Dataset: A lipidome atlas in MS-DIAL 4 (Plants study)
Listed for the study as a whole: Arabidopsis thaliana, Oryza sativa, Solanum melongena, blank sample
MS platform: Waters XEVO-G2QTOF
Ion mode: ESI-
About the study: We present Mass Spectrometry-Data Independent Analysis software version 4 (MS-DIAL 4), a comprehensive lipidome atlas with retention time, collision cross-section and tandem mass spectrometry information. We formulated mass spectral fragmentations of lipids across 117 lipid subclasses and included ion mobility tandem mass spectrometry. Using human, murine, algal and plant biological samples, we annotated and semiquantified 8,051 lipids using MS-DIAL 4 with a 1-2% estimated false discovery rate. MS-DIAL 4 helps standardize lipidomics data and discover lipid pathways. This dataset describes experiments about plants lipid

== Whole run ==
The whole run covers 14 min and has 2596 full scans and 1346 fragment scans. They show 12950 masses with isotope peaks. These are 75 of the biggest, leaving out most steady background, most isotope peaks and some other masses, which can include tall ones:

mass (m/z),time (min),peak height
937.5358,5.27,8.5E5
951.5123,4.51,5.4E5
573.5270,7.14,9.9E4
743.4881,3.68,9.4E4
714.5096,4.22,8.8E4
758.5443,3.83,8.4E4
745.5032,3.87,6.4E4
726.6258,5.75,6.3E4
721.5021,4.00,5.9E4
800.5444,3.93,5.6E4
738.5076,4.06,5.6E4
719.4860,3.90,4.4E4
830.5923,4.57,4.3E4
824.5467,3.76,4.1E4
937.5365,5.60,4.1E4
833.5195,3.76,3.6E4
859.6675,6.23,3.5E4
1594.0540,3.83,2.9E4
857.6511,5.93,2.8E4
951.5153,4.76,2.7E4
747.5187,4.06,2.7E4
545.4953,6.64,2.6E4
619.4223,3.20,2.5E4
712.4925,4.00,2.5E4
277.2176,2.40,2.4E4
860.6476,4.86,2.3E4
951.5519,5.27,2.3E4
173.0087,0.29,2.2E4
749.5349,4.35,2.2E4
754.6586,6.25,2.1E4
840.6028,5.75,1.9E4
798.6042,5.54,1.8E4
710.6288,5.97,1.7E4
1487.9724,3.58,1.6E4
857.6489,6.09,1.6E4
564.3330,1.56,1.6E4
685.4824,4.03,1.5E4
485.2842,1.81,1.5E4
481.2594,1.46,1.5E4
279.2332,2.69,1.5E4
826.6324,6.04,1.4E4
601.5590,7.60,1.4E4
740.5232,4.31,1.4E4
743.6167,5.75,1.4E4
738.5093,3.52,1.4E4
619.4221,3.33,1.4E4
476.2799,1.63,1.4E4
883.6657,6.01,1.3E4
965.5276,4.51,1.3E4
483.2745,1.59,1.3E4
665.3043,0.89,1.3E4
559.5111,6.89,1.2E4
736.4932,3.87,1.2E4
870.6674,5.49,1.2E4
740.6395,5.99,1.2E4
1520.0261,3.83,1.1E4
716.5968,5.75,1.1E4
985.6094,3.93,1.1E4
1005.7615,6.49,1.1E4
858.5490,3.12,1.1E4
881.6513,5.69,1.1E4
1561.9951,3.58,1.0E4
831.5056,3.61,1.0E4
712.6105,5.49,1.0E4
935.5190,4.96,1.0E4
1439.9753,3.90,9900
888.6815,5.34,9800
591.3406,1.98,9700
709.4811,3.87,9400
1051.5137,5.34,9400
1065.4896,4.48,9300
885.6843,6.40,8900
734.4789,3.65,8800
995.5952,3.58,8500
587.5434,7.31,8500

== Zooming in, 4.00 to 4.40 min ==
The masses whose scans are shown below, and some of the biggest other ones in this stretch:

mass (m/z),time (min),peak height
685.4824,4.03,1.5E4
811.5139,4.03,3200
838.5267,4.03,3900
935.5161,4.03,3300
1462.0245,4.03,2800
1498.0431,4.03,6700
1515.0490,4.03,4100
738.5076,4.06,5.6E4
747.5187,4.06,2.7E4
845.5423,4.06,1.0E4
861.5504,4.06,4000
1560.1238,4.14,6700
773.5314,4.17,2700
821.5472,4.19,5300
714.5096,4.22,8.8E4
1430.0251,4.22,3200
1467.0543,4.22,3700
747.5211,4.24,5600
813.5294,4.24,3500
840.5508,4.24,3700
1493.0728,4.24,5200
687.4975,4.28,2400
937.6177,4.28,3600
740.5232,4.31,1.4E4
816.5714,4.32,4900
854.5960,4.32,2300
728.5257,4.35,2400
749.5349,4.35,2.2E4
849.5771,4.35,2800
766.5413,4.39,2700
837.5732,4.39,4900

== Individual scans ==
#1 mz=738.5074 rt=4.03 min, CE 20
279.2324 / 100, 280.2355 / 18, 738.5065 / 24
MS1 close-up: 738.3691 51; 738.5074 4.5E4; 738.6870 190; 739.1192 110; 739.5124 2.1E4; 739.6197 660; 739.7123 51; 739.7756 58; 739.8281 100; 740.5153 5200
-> Level 3: PE 18:2_18:2 | C41H74NO8P | [M-H]-.
Peak formulas, by exact mass: 279.2324 C18H31O2-; 738.5065 precursor

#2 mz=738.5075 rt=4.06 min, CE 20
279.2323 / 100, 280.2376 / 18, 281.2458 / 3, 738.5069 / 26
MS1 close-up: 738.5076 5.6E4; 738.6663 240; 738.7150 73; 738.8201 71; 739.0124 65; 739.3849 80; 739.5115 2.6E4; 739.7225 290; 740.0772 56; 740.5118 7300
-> phosphatidylethanolamine; PE 18:2_18:2; C41H74NO8P; [M-H]-.
Peak formulas, by exact mass: 279.2323 C18H31O2-; 738.5069 precursor

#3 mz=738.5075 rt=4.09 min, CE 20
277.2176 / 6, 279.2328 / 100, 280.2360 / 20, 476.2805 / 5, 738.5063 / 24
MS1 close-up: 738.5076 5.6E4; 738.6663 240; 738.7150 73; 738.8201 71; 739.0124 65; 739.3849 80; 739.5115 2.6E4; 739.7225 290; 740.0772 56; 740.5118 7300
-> Level 3: PE 18:2_18:2 | C41H74NO8P | [M-H]-.
Peak formulas, by exact mass: 277.2176 C18H29O2-; 279.2328 C18H31O2-; 476.2805 C23H43NO7P-; 738.5063 precursor

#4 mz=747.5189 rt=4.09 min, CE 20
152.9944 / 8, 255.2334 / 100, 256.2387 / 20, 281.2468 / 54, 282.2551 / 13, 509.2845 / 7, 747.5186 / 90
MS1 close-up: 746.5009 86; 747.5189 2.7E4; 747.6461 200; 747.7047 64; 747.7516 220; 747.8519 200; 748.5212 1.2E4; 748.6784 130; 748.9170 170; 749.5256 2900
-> The fragments point to phosphatidylglycerol (or its isomer BMP): PG 16:0_18:1, C40H77O10P, [M-H]-. Double-bond positions are not determined.
Peak formulas, by exact mass: 255.2334 C16H31O2-; 281.2468 C18H33O2-; 747.5186 precursor

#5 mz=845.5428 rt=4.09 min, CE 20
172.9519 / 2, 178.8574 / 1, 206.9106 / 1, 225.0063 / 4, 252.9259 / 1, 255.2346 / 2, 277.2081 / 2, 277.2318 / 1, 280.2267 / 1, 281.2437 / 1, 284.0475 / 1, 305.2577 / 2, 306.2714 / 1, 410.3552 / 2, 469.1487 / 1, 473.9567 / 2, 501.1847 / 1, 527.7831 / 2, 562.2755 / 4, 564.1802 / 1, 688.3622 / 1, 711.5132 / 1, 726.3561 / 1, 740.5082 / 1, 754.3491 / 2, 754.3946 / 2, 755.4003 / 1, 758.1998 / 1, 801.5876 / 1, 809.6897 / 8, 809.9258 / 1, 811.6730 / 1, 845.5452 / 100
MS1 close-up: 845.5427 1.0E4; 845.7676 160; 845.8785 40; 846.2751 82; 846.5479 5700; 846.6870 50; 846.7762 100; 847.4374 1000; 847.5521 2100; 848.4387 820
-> Lipid: SQDG 36:2 (C45H82O12S, [M-H]-).
Peak formulas, by exact mass: 225.0063 C6H9O7S-; 410.3552 C29H46O-•; 845.5452 precursor

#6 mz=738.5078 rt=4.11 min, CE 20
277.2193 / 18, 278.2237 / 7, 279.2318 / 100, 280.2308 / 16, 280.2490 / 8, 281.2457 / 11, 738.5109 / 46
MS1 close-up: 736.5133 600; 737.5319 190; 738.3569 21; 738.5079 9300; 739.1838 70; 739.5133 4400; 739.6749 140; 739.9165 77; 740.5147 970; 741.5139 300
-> Likely formula C41H74NO8P ([M-H]-, ion C41H73NO8P-). (p = 0.98). Likely class: Glycerophospholipids.
Peak formulas, by exact mass: 279.2318 C18H31O2-; 738.5109 precursor

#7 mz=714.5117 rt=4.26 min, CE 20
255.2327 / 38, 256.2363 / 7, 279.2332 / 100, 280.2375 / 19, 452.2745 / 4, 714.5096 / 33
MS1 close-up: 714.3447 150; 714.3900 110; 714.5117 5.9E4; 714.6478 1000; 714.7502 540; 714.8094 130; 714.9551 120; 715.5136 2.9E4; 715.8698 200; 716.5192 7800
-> Level 3: PE 16:0_18:2 | C39H74NO8P | [M-H]-. Double-bond positions are not determined.
Peak formulas, by exact mass: 255.2327 C16H31O2-; 279.2332 C18H31O2-; 714.5096 precursor

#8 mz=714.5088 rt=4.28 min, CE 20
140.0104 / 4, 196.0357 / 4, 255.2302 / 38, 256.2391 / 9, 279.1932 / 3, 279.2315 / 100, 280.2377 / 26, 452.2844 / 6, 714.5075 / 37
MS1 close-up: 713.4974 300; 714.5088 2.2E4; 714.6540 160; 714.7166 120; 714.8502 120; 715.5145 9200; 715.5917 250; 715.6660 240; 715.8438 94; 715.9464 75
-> Lipid PE 34:2 (C39H74NO8P, [M-H]-), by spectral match.
Peak formulas, by exact mass: 279.2315 C18H31O2-; 714.5075 precursor

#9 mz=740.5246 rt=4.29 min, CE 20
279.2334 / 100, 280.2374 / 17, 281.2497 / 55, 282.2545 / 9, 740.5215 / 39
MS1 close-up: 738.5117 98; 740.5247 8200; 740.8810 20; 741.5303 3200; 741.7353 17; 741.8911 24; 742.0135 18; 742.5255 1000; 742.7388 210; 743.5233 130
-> phosphatidylethanolamine; PE 18:1_18:2; C41H76NO8P; [M-H]-. Chain lengths come from the fragments; sn-positions and double-bond positions are open.
Peak formulas, by exact mass: 279.2334 C18H31O2-; 281.2497 C18H33O2-; 740.5215 precursor

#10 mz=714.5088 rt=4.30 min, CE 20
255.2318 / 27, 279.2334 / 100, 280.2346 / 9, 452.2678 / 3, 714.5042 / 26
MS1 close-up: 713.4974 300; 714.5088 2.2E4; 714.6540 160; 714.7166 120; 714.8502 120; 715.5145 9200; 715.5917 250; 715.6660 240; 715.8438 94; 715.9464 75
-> Likely formula C39H74NO8P ([M-H]-, ion C39H73NO8P-). (p = 1.00). Likely class: Glycerophospholipids.
Peak formulas, by exact mass: 255.2318 C16H31O2-; 279.2334 C18H31O2-; 714.5042 precursor

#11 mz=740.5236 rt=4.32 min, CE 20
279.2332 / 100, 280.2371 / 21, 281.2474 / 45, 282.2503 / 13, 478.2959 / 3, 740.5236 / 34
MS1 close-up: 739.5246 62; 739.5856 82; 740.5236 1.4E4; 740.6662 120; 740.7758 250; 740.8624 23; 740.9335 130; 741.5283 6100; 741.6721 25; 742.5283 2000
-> Level 3: PE 18:1_18:2 | C41H76NO8P | [M-H]-.
Peak formulas, by exact mass: 279.2332 C18H31O2-; 281.2474 C18H33O2-; 740.5236 precursor

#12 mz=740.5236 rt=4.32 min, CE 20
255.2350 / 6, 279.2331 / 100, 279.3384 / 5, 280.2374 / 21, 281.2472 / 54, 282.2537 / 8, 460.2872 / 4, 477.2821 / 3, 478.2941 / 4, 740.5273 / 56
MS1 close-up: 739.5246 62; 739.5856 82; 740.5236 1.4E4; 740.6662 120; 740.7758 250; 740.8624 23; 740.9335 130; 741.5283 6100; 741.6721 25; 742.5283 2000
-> Level 3: PE 18:1_18:2 | C41H76NO8P | [M-H]-.
Peak formulas, by exact mass: 279.2331 C18H31O2-; 281.2472 C18H33O2-; 740.5273 precursor

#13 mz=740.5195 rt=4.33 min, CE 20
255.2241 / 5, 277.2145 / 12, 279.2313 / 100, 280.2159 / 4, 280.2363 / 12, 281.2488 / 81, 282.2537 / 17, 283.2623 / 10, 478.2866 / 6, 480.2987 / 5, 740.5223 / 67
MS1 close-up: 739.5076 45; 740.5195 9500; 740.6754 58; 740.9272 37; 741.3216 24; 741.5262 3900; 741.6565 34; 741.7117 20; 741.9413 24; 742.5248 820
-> The ion is C41H75NO8P-. (p = 1.00). Likely class: Glycerophospholipids.
Peak formulas, by exact mass: 279.2313 C18H31O2-; 281.2488 C18H33O2-; 740.5223 precursor

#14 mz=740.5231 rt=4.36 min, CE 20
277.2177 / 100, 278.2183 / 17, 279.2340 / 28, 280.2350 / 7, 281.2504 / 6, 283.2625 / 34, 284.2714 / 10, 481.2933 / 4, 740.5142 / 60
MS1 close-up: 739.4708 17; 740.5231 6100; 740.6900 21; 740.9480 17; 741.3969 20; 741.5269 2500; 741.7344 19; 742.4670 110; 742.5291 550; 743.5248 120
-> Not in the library, but it fragments like PE 36:4 offset by +2.0157 = +H2. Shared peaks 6, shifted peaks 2. That gives C41H76NO8P ([M-H]-). Likely change: two more hydrogens (a reduced form).
Peak formulas, by exact mass: 277.2177 C18H29O2-; 279.2340 C18H31O2-; 283.2625 C18H35O2-

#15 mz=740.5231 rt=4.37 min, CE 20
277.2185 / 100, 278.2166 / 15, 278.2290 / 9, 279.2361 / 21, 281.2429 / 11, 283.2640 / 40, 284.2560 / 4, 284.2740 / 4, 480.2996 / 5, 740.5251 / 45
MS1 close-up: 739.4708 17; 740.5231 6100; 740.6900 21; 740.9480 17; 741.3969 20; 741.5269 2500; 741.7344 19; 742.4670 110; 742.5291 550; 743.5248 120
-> phosphatidylethanolamine; PE 18:0_18:3; C41H76NO8P; [M-H]-.
Peak formulas, by exact mass: 277.2185 C18H29O2-; 283.2640 C18H35O2-; 740.5251 precursor

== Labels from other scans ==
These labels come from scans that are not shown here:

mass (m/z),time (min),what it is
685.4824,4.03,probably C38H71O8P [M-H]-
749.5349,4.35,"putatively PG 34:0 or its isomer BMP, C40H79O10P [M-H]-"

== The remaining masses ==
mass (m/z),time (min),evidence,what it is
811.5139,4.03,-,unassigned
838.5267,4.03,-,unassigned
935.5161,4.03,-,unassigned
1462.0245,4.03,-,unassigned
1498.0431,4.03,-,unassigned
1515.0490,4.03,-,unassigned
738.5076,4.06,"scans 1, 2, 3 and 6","PE 18:2_18:2, C41H74NO8P [M-H]-"
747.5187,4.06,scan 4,"PG 16:0_18:1 or its isomer BMP, C40H77O10P [M-H]-"
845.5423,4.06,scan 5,"SQDG 36:2, C45H82O12S [M-H]-"
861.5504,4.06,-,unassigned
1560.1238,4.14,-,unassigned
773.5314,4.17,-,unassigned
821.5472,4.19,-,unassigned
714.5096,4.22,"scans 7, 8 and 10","PE 16:0_18:2, C39H74NO8P [M-H]-"
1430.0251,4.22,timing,probably [2M-H]- of the molecule that gives 714.5096 (PE 16:0_18:2)
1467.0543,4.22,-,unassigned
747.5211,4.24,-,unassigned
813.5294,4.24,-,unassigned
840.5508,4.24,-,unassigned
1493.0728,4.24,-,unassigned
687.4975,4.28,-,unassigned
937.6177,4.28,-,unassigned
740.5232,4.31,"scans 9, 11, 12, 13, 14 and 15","PE 18:1_18:2, C41H76NO8P [M-H]-"
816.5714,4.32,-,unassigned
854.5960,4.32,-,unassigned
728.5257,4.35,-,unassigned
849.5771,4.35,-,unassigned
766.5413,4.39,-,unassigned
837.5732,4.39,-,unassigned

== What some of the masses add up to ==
- At 4.22 min, 2 masses probably come from one molecule, PE 16:0_18:2 (C39H74NO8P): 714.5096 [M-H]- and 1430.0251 [2M-H]-.